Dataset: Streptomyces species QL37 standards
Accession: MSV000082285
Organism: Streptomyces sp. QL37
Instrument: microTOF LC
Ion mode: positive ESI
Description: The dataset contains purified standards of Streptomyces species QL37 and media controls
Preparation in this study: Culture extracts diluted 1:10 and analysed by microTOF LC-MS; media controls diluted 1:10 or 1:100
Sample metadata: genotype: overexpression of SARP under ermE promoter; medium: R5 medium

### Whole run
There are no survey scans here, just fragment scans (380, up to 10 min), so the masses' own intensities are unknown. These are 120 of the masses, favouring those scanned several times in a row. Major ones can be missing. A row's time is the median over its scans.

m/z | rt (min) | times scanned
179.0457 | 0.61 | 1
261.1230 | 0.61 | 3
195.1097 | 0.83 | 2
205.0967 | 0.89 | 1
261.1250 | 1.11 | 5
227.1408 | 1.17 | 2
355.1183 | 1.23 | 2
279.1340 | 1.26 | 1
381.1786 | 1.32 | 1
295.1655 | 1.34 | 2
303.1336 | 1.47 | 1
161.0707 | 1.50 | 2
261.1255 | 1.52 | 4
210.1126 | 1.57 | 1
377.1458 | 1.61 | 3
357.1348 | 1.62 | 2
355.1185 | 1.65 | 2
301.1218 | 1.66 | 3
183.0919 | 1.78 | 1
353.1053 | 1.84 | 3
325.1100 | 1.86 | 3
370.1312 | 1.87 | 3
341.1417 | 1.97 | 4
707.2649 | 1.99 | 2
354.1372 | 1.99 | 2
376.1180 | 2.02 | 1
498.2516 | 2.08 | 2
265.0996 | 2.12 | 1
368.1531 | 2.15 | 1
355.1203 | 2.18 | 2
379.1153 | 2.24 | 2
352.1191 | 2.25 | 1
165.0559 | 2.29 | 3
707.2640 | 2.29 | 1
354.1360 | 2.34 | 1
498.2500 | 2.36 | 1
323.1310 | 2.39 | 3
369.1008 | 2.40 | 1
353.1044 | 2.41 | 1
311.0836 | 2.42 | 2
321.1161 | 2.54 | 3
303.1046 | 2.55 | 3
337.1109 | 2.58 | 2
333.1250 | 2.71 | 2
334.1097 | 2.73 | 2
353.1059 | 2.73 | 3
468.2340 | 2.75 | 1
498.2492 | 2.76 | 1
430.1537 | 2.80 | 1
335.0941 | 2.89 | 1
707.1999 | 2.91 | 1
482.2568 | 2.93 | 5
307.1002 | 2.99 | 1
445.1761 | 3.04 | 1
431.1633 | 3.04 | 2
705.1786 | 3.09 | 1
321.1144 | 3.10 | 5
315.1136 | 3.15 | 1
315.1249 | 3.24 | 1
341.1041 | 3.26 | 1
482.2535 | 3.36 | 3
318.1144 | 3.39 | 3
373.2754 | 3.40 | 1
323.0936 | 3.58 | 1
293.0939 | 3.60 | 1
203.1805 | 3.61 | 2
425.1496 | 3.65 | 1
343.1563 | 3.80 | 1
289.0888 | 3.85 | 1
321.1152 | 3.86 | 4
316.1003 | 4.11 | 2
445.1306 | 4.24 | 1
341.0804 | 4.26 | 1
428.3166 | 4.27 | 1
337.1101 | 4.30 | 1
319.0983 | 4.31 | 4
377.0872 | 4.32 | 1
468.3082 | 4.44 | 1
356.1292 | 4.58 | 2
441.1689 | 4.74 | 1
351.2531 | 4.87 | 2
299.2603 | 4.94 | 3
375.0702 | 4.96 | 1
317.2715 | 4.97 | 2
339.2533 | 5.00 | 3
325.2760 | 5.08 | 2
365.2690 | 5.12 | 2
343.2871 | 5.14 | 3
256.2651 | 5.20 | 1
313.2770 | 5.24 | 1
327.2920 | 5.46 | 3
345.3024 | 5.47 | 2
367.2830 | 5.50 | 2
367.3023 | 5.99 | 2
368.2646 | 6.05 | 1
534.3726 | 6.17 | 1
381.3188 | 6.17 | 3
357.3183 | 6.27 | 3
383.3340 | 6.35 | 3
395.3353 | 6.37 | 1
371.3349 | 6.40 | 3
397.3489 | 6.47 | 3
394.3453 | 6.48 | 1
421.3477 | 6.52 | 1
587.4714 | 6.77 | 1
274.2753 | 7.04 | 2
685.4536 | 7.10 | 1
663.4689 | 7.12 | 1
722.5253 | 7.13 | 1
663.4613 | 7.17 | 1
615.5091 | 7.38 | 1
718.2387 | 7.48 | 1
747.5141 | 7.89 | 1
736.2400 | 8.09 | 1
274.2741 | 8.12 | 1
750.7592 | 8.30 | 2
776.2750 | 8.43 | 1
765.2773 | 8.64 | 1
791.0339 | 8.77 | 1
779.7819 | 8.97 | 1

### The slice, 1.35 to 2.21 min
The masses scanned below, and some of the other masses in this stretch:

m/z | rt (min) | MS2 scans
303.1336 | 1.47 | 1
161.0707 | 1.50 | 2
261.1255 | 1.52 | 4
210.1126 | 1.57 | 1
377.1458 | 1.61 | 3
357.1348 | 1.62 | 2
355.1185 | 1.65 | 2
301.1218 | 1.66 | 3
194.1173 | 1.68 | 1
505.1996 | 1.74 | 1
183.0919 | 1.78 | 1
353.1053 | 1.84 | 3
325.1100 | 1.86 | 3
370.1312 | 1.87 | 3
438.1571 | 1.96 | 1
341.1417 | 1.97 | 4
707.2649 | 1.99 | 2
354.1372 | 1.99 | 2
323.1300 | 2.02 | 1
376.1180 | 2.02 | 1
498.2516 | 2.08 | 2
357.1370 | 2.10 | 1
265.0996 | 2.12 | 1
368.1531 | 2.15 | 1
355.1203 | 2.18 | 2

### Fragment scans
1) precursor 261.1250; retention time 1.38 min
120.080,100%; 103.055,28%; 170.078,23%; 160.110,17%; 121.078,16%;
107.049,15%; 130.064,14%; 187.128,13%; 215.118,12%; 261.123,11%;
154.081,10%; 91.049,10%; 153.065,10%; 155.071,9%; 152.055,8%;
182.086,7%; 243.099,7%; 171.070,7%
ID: Ion formula probably C14H17N2O3+. Likely class: Carboxylic acids and derivatives.
Assigned peaks: 261.123 = C14H17N2O3+ precursor; 215.118 = C13H15N2O+ (loss of CH2O2); 160.110 = C11H14N+ (loss of C3H3NO3); 155.071 = C8H11O3+ (loss of C6H6N2); 153.065 = C7H9N2O2+ (loss of C7H8O); 130.064 = C9H8N+ (loss of C5H9NO3); 121.078 = C7H9N2+ (loss of C7H8O3); 120.080 = C8H10N+ (loss of C6H7NO3); 107.049 = C7H7O+ (loss of C7H10N2O2); 103.055 = C8H7+ (loss of C6H10N2O3); 91.049 = C2H7N2O2+ (loss of C12H10O)

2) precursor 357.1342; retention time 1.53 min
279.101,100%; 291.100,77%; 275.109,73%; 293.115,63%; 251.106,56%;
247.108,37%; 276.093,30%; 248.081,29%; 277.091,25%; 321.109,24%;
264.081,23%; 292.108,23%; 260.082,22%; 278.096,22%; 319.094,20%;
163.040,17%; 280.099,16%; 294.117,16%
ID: Ion formula probably C20H21O6+.
Assigned peaks: 321.109 = C20H17O4+ (loss of 2 H2O); 293.115 = C19H17O3+ (loss of CH2O2 + H2O); 291.100 = C19H15O3+; 279.101 = C18H15O3+ (loss of C2H6O3); 275.109 = C19H15O2+; 251.106 = C17H15O2+ (loss of C3H6O4); 163.040 = C9H7O3+ (loss of C11H14O3)

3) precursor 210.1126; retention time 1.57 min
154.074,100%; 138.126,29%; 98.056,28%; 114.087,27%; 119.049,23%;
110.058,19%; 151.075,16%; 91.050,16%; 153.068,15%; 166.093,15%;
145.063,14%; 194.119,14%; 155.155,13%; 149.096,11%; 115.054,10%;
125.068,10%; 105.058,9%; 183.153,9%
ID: Neutral losses: C3H9NO2 to 119.049.

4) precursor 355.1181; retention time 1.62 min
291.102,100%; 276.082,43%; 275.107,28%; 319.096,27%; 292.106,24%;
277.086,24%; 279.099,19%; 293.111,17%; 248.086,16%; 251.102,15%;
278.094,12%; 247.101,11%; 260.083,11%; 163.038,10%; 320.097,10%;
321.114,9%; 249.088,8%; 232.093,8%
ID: Ion C20H19O6+, likely [M+H]+ of C20H18O6; structure open.
Structure candidates for C20H18O6 [M+H]+, most likely first: COc1cccc2c1C(c1ccc3c(c1O)C(=O)CC(C)C3O)OC2=O, p=0.08; Donghaecyclinone C, COc1cccc2c1C(=O)OC2c1c(O)ccc2c1C(=O)CC(C)C2O, p=0.05; COc1cccc2c1C(O)C13C=CC4=C(C(=O)CC(C)(O)C4)C1(O3)C2=O, p=0.04; something else, p=0.83
Assigned peaks: 319.096 = C20H15O4+ (loss of 2 H2O); 291.102 = C19H15O3+ (loss of CH2O2 + H2O); 279.099 = C18H15O3+ (loss of C2H4O3); 277.086 = C18H13O3+ (loss of C2H6O3); 275.107 = C19H15O2+ (loss of CH4O4); 163.038 = C9H7O3+ (loss of C11H12O3)

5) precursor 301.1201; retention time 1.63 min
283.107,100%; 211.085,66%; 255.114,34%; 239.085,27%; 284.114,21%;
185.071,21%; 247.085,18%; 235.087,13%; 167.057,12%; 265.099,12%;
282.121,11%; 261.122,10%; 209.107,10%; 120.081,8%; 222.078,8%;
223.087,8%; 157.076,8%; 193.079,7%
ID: [M+H]+ of C16H16N2O4; best candidate, uncertain: 3,4,5-trihydroxy-1-(9H-pyrido[3,4-b]indol-1-yl)pentan-1-one, O=C(CC(O)C(O)CO)c1nccc2c1[nH]c1ccccc12.
Structure candidates for C16H16N2O4 [M+H]+, most likely first: 3,4,5-trihydroxy-1-(9H-pyrido[3,4-b]indol-1-yl)pentan-1-one, O=C(CC(O)C(O)CO)c1nccc2c1[nH]c1ccccc12, p=0.52; 3,4,5-trihydroxy-2-(9H-pyrido[3,4-b]indol-1-yl)pentanal, O=CC(c1nccc2c1[nH]c1ccccc12)C(O)C(O)CO, p=0.04; something else, p=0.44
Assigned peaks: 283.107 = C16H15N2O3+ (loss of H2O); 265.099 = C16H13N2O2+ (loss of 2 H2O); 255.114 = C15H15N2O2+ (loss of CH2O2); 247.085 = C16H11N2O+ (loss of 3 H2O); 235.087 = C15H11N2O+; 223.087 = C14H11N2O+ (loss of C2H6O3); 222.078 = C11H12NO4+ (loss of C5H5N); 211.085 = C13H11N2O+ (loss of C3H6O3); 209.107 = C14H13N2+ (loss of C2H4O4); 185.071 = C11H9N2O+ (loss of C5H8O3); 157.076 = C10H9N2+ (loss of C6H8O4); 120.081 = C8H10N+ (loss of C8H7NO4)

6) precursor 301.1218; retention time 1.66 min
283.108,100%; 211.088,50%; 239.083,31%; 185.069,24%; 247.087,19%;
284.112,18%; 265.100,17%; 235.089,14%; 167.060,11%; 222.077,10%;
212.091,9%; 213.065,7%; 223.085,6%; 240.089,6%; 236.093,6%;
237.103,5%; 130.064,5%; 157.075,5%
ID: [M+H]+ of C16H16N2O4; best candidate, uncertain: 3,4,5-trihydroxy-1-(9H-pyrido[3,4-b]indol-1-yl)pentan-1-one, O=C(CC(O)C(O)CO)c1nccc2c1[nH]c1ccccc12.
Structure candidates for C16H16N2O4 [M+H]+, most likely first: 3,4,5-trihydroxy-1-(9H-pyrido[3,4-b]indol-1-yl)pentan-1-one, O=C(CC(O)C(O)CO)c1nccc2c1[nH]c1ccccc12, p=0.53; 3,4,5-trihydroxy-2-(9H-pyrido[3,4-b]indol-1-yl)pentanal, O=CC(c1nccc2c1[nH]c1ccccc12)C(O)C(O)CO, p=0.04; something else, p=0.43
Assigned peaks: 283.108 = C16H15N2O3+ (loss of H2O); 265.100 = C16H13N2O2+ (loss of 2 H2O); 247.087 = C16H11N2O+ (loss of 3 H2O); 239.083 = C14H11N2O2+ (loss of C2H6O2); 237.103 = C15H13N2O+ (loss of CH2O2 + H2O); 235.089 = C15H11N2O+; 223.085 = C14H11N2O+ (loss of C2H6O3); 222.077 = C11H12NO4+ (loss of C5H5N); 213.065 = C12H9N2O2+ (loss of C4H8O2); 211.088 = C13H11N2O+ (loss of C3H6O3); 167.060 = C11H7N2+ (loss of C5H10O4); 157.075 = C10H9N2+ (loss of C6H8O4); 130.064 = C9H8N+ (loss of C7H9NO4)

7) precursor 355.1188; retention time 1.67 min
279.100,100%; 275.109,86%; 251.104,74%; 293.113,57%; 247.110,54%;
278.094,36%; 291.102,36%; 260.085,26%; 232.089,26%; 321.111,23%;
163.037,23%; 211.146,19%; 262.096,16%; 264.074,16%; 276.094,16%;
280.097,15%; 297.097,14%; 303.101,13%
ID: Ion formula probably C20H19O6+.
Structure candidates for C20H18O6 [M+H]+, most likely first: COc1cccc2c1C(O)C13C=CC4=C(C(=O)CC(C)(O)C4)C1(O3)C2=O, p=0.14; Carpanone, CC1C=C2C(=O)C=C3OCOC34Oc3cc5c(cc3C(C1C)C24)OCO5, p=0.04; something else, p=0.82
Assigned peaks: 291.102 = C19H15O3+ (loss of CH2O2 + H2O); 279.100 = C18H15O3+ (loss of C2H4O3); 275.109 = C19H15O2+ (loss of CH4O4); 251.104 = C17H15O2+ (loss of C3H4O4); 247.110 = C18H15O+ (loss of C2H4O5); 163.037 = C9H7O3+ (loss of C11H12O3)

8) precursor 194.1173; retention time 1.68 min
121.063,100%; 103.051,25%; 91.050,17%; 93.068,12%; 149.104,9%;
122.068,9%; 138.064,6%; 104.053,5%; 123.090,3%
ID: Ion formula C11H16NO2+; adduct and structure open. A better scan would help confirm this. Much of the strong signal is not assigned to this ion.

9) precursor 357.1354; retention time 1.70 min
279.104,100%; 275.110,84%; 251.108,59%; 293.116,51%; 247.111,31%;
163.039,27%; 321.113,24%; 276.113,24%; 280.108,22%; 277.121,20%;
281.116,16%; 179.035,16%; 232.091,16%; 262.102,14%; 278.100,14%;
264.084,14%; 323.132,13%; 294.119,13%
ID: Ion C20H21O6+, likely [M+H]+ of C20H20O6; structure open.
Assigned peaks: 321.113 = C20H17O4+ (loss of 2 H2O); 293.116 = C19H17O3+ (loss of CH2O2 + H2O); 281.116 = C18H17O3+ (loss of C2H4O3); 279.104 = C18H15O3+ (loss of C2H6O3); 277.121 = C19H17O2+ (loss of CH4O4); 275.110 = C19H15O2+; 251.108 = C17H15O2+ (loss of C3H6O4); 247.111 = C18H15O+ (loss of C2H6O5); 179.035 = C9H7O4+ (loss of C11H14O2); 163.039 = C9H7O3+ (loss of C11H14O3)

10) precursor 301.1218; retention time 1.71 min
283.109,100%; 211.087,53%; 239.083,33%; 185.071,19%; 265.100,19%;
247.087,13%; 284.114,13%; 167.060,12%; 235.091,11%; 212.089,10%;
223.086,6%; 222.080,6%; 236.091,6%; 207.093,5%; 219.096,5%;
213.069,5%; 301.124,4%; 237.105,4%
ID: [M+H]+ of C16H16N2O4; best candidate, uncertain: 3,4,5-trihydroxy-1-(9H-pyrido[3,4-b]indol-1-yl)pentan-1-one, O=C(CC(O)C(O)CO)c1nccc2c1[nH]c1ccccc12. Likely class: Harmala alkaloids.
Structure candidates for C16H16N2O4 [M+H]+, most likely first: 3,4,5-trihydroxy-1-(9H-pyrido[3,4-b]indol-1-yl)pentan-1-one, O=C(CC(O)C(O)CO)c1nccc2c1[nH]c1ccccc12, p=0.52; something else, p=0.48
Assigned peaks: 283.109 = C16H15N2O3+ (loss of H2O); 265.100 = C16H13N2O2+ (loss of 2 H2O); 247.087 = C16H11N2O+ (loss of 3 H2O); 239.083 = C14H11N2O2+ (loss of C2H6O2); 237.105 = C15H13N2O+ (loss of CH2O2 + H2O); 236.091 = C12H14NO4+ (loss of C4H3N); 223.086 = C14H11N2O+ (loss of C2H6O3); 211.087 = C13H11N2O+ (loss of C3H6O3); 207.093 = C14H11N2+ (loss of C2H6O4); 185.071 = C11H9N2O+ (loss of C5H8O3); 167.060 = C11H7N2+ (loss of C5H10O4)

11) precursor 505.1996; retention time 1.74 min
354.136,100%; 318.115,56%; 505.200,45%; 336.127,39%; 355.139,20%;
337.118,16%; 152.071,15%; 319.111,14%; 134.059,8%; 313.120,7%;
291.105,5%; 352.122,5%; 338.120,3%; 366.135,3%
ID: Candidate ion formulas, none certain: C28H29N2O7+, score 0.20.

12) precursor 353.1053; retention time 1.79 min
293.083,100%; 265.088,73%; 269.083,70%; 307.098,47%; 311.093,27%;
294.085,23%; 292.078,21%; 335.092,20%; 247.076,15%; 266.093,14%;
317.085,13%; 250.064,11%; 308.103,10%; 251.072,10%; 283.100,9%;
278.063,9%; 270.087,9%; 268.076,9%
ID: Tentatively COc1cccc2c1C(=O)c1c(O)cc3c(c1C2=O)C(=O)CC(C)(O)C3 or a related isomer (C20H16O6, [M+H]+).
Structure candidates for C20H16O6 [M+H]+, most likely first: COc1cccc2c1C(=O)c1c(O)cc3c(c1C2=O)C(=O)CC(C)(O)C3, p=0.10; something else, p=0.90
Assigned peaks: 335.092 = C20H15O5+ (loss of H2O); 311.093 = C18H15O5+ (loss of C2H2O); 307.098 = C19H15O4+ (loss of CH2O2); 293.083 = C18H13O4+ (loss of C2H4O2); 283.100 = C17H15O4+ (loss of C3H2O2); 269.083 = C16H13O4+ (loss of C4H4O2); 265.088 = C17H13O3+ (loss of C3H4O3); 251.072 = C16H11O3+ (loss of C4H6O3); 247.076 = C17H11O2+ (loss of C3H6O4)

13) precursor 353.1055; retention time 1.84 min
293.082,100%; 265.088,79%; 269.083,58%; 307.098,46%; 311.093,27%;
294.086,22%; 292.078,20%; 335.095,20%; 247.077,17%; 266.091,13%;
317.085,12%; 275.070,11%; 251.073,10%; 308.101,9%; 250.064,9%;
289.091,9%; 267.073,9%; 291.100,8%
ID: Tentatively COc1cccc2c1C(=O)c1c(O)cc3c(c1C2=O)C(=O)CC(C)(O)C3 or a related isomer (C20H16O6, [M+H]+).
Structure candidates for C20H16O6 [M+H]+, most likely first: COc1cccc2c1C(=O)c1c(O)cc3c(c1C2=O)C(=O)CC(C)(O)C3, p=0.10; something else, p=0.90
Assigned peaks: 311.093 = C18H15O5+ (loss of C2H2O); 307.098 = C19H15O4+ (loss of CH2O2); 293.082 = C18H13O4+ (loss of C2H4O2); 291.100 = C19H15O3+ (loss of CH2O3); 275.070 = C18H11O3+ (loss of C2H6O3); 269.083 = C16H13O4+ (loss of C4H4O2); 265.088 = C17H13O3+ (loss of C3H4O3); 251.073 = C16H11O3+ (loss of C4H6O3); 247.077 = C17H11O2+ (loss of C3H6O4)

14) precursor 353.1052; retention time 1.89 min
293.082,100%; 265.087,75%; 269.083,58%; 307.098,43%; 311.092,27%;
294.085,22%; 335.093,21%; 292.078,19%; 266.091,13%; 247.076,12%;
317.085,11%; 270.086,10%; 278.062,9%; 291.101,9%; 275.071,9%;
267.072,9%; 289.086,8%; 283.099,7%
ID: Tentatively COc1cccc2c1C(=O)c1c(O)cc3c(c1C2=O)C(=O)CC(C)(O)C3 or a related isomer (C20H16O6, [M+H]+).
Structure candidates for C20H16O6 [M+H]+, most likely first: COc1cccc2c1C(=O)c1c(O)cc3c(c1C2=O)C(=O)CC(C)(O)C3, p=0.10; something else, p=0.90
Assigned peaks: 335.093 = C20H15O5+ (loss of H2O); 311.092 = C18H15O5+ (loss of C2H2O); 307.098 = C19H15O4+ (loss of CH2O2); 293.082 = C18H13O4+ (loss of C2H4O2); 291.101 = C19H15O3+ (loss of CH2O3); 289.086 = C19H13O3+ (loss of CH2O2 + H2O); 283.099 = C17H15O4+ (loss of C3H2O2); 275.071 = C18H11O3+ (loss of C2H6O3); 269.083 = C16H13O4+ (loss of C4H4O2); 265.087 = C17H13O3+ (loss of C3H4O3); 247.076 = C17H11O2+ (loss of C3H6O4)

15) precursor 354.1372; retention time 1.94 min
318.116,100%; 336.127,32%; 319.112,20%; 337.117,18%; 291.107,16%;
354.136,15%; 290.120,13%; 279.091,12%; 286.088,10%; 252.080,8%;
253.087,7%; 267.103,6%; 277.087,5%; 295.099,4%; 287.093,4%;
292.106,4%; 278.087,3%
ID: Candidate ion formulas, none certain: C19H21N3O2P+, score 0.81. Top candidate: [M+H]+ of C19H20N3O2P. Neutral losses: H2O to 336.127, 2 H2O to 318.116.

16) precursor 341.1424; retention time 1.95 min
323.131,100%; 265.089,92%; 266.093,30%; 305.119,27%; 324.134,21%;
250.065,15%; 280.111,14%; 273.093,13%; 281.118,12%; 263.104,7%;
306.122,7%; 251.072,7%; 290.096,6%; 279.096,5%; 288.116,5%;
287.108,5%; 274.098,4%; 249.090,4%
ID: Ion C20H21O5+, likely [M+H]+ of C20H20O5; structure open.
Structure candidates for C20H20O5 [M+H]+, most likely first: Hydranthomycin, COc1cccc2c1C(O)c1ccc3c(c1C2O)C(=O)CC(C)(O)C3, p=0.27; Rubiginone L, COc1cccc2c1C(=O)c1ccc3c(c1C2O)C(O)CC(C)C3O, p=0.04; COc1cccc2c1Cc1c(O)cc3c(c1C2=O)C(O)CC(C)(O)C3, p=0.04; something else, p=0.65
Assigned peaks: 323.131 = C20H19O4+ (loss of H2O); 305.119 = C20H17O3+ (loss of 2 H2O); 287.108 = C20H15O2+ (loss of 3 H2O); 281.118 = C18H17O3+ (loss of C2H4O2); 273.093 = C19H13O2+; 265.089 = C17H13O3+ (loss of C3H8O2); 263.104 = C18H15O2+ (loss of C2H6O3); 251.072 = C16H11O3+ (loss of C4H10O2); 249.090 = C17H13O2+ (loss of C3H8O3)

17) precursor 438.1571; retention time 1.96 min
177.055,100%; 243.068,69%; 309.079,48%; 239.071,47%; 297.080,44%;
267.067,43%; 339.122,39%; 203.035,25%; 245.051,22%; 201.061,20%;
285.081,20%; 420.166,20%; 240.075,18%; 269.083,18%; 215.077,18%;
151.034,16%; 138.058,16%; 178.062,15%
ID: Candidate ion formulas, none certain: C16H28N3O9S+, score 0.14.

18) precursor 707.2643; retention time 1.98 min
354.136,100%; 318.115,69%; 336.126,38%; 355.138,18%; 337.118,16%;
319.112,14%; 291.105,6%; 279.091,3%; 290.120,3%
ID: Ion formula probably C40H39N2O10+.

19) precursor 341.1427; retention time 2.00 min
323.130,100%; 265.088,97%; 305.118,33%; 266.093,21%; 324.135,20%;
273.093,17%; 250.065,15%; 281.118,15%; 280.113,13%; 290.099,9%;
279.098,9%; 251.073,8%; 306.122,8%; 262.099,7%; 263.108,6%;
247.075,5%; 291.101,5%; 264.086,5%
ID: Ion C20H21O5+, likely [M+H]+ of C20H20O5; structure open.
Structure candidates for C20H20O5 [M+H]+, most likely first: Hydranthomycin, COc1cccc2c1C(O)c1ccc3c(c1C2O)C(=O)CC(C)(O)C3, p=0.27; Rubiginone L, COc1cccc2c1C(=O)c1ccc3c(c1C2O)C(O)CC(C)C3O, p=0.04; COc1cccc2c1Cc1c(O)cc3c(c1C2=O)C(O)CC(C)(O)C3, p=0.04; something else, p=0.65
Assigned peaks: 323.130 = C20H19O4+ (loss of H2O); 305.118 = C20H17O3+ (loss of 2 H2O); 291.101 = C19H15O3+; 281.118 = C18H17O3+ (loss of C2H4O2); 279.098 = C18H15O3+ (loss of C2H6O2); 273.093 = C19H13O2+; 265.088 = C17H13O3+ (loss of C3H8O2); 263.108 = C18H15O2+ (loss of C2H6O3); 247.075 = C17H11O2+

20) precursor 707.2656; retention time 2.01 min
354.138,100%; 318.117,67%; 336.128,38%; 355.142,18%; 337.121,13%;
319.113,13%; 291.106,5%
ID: Ion formula probably C40H39N2O10+.
Assigned peaks: 354.138 = C13H24NO10+; 336.128 = C13H22NO9+; 318.117 = C13H20NO8+

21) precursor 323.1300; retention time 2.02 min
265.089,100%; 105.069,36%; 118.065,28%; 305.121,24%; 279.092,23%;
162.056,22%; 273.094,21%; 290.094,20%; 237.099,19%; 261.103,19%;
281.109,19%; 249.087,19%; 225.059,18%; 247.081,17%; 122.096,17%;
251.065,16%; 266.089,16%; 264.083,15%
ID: Appears at about the same time as scan 16, and the two masses fit one molecule, C20H20O5, as [M+H]+ there and [M+H-H2O]+ here. So this ion is probably C20H19O4+.

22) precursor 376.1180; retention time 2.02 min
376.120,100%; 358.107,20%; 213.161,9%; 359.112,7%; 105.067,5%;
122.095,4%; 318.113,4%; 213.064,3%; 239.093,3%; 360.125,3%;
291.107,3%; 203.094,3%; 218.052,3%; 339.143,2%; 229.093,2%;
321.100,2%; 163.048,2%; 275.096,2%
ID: Candidate ion formulas, none certain: C14H22N3O7S+, score 0.19. Neutral losses: H2O to 358.107.

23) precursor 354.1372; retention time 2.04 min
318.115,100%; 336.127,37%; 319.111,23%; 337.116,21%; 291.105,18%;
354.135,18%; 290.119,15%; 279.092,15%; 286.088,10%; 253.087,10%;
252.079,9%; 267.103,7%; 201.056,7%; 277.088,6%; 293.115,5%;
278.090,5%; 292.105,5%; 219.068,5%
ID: Candidate ion formulas, none certain: C19H21N3O2P+, score 0.80. Top candidate: [M+H]+ of C19H20N3O2P. Neutral losses: H2O to 336.127, 2 H2O to 318.115.

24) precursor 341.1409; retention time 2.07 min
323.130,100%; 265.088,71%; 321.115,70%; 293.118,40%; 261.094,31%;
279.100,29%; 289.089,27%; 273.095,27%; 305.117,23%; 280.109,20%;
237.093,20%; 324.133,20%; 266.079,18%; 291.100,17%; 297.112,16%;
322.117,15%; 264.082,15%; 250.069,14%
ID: Ion C20H21O5+, likely [M+H]+ of C20H20O5; structure open.
Structure candidates for C20H20O5 [M+H]+, most likely first: Hydranthomycin, COc1cccc2c1C(O)c1ccc3c(c1C2O)C(=O)CC(C)(O)C3, p=0.25; Rubiginone L, COc1cccc2c1C(=O)c1ccc3c(c1C2O)C(O)CC(C)C3O, p=0.04; COc1cccc2c1Cc1c(O)cc3c(c1C2=O)C(O)CC(C)(O)C3, p=0.04; something else, p=0.67
Assigned peaks: 323.130 = C20H19O4+ (loss of H2O); 305.117 = C20H17O3+ (loss of 2 H2O); 297.112 = C18H17O4+ (loss of C2H4O); 293.118 = C19H17O3+ (loss of CH4O2); 291.100 = C19H15O3+; 289.089 = C19H13O3+; 279.100 = C18H15O3+ (loss of C2H6O2); 265.088 = C17H13O3+ (loss of C3H8O2); 237.093 = C16H13O2+ (loss of C4H8O3)

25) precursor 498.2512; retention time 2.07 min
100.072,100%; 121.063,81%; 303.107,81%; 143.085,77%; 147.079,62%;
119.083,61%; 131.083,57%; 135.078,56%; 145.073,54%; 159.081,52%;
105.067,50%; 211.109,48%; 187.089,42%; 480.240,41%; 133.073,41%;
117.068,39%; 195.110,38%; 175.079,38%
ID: Neutral losses: H2O to 480.240.

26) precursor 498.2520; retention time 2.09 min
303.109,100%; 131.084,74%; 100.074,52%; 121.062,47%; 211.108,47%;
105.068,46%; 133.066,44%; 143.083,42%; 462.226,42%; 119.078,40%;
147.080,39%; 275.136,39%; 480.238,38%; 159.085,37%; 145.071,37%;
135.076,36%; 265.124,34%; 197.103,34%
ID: Neutral losses: H2O to 480.238, 2 H2O to 462.226.

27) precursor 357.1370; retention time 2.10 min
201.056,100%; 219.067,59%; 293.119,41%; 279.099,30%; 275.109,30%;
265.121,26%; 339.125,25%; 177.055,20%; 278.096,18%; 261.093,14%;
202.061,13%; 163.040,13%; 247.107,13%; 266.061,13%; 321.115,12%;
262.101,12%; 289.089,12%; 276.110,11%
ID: Ion C20H21O6+, likely [M+H]+ of C20H20O6; structure open.
Structure candidates for C20H20O6 [M+H]+, most likely first: COc1cccc2c1C(O)C13C=CC4=C(C(=O)CC(C)(O)C4)C1(O3)C2O, p=0.07; COc1cccc2c1C(O)C13C=CC4(O)CC(C)=CC(=O)C4C1(O3)C2O, p=0.05; COc1cccc(C(=O)c2c(O)ccc3c2C(=O)CC(C)(O)C3)c1CO, p=0.05; something else, p=0.83
Assigned peaks: 339.125 = C20H19O5+ (loss of H2O); 321.115 = C20H17O4+ (loss of 2 H2O); 293.119 = C19H17O3+ (loss of CH2O2 + H2O); 289.089 = C19H13O3+; 279.099 = C18H15O3+ (loss of C2H6O3); 275.109 = C19H15O2+; 265.121 = C18H17O2+ (loss of C2H4O4); 261.093 = C18H13O2+; 219.067 = C12H11O4+ (loss of C8H10O2); 201.056 = C12H9O3+ (loss of C8H12O3); 177.055 = C10H9O3+ (loss of C10H12O3); 163.040 = C9H7O3+ (loss of C11H14O3)

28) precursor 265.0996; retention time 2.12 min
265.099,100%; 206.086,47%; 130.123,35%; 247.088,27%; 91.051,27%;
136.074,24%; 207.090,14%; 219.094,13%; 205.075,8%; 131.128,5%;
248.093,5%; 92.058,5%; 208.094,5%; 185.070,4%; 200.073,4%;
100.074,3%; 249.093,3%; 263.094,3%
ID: Ion C16H13N2O2+, likely [M+H]+ of C16H12N2O2; structure open.

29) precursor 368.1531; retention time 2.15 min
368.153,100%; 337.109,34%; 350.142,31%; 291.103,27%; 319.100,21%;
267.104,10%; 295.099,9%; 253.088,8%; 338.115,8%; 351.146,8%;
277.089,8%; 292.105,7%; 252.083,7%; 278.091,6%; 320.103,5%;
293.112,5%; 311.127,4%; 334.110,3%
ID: Ion formula probably C21H22NO5+.
Assigned peaks: 368.153 = C21H22NO5+ precursor; 350.142 = C21H20NO4+ (loss of H2O); 337.109 = C20H17O5+ (loss of CH5N); 334.110 = C20H16NO4+; 319.100 = C20H15O4+; 311.127 = C19H19O4+ (loss of C2H3NO); 291.103 = C19H15O3+ (loss of C2H7NO2); 252.083 = C19H10N+

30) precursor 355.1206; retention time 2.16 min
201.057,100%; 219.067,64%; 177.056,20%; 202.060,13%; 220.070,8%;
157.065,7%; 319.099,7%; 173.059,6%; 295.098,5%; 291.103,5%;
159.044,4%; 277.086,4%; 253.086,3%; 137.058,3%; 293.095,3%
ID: Ion C20H19O6+, likely [M+H]+ of C20H18O6; structure open. Much of the strong signal is not assigned to this ion.

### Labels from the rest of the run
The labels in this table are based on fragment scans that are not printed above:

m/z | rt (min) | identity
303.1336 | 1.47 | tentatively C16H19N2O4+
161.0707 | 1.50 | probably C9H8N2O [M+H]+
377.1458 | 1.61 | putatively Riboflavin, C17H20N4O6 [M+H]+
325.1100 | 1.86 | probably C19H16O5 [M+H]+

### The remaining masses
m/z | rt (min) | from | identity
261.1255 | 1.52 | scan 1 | tentatively C14H17N2O3+
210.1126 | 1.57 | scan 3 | unknown
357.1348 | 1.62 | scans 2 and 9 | probably C20H20O6 [M+H]+
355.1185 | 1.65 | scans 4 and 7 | probably C20H18O6 [M+H]+
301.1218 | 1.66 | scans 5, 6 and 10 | tentatively 3,4,5-trihydroxy-1-(9H-pyrido[3,4-b]indol-1-yl)pentan-1-one, C16H16N2O4 [M+H]+
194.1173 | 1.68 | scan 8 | probably C11H16NO2+ (the spectrum may be mixed)
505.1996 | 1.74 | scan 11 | unknown
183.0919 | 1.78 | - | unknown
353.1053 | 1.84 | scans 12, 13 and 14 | tentatively COc1cccc2c1C(=O)c1c(O)cc3c(c1C2=O)C(=O)CC(C)(O)C3 or an isomer, C20H16O6 [M+H]+
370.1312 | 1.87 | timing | probably [M+NH4]+ of the molecule that gives 353.1053 (C20H16O6)
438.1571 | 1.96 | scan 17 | unknown
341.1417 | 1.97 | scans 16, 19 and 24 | probably C20H20O5 [M+H]+
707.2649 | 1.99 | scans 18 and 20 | tentatively C40H39N2O10+
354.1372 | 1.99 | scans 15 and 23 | unknown
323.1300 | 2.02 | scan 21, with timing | probably [M+H-H2O]+ of the molecule that gives 341.1417 (C20H20O5)
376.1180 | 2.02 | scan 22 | unknown
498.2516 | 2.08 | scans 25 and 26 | unknown
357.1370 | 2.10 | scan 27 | probably C20H20O6 [M+H]+
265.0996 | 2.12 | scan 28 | probably C16H12N2O2 [M+H]+
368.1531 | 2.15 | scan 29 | tentatively C21H22NO5+
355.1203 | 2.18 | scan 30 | probably C20H18O6 [M+H]+ (the spectrum may be mixed)

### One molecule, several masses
- At 1.84 min, 2 masses probably come from one molecule, tentatively COc1cccc2c1C(=O)c1c(O)cc3c(c1C2=O)C(=O)CC(C)(O)C3 or an isomer (C20H16O6): 353.1053 [M+H]+ and 370.1312 [M+NH4]+.
- At 1.97 min, 2 masses probably come from one molecule, C20H20O5: 341.1417 [M+H]+ and 323.1300 [M+H-H2O]+.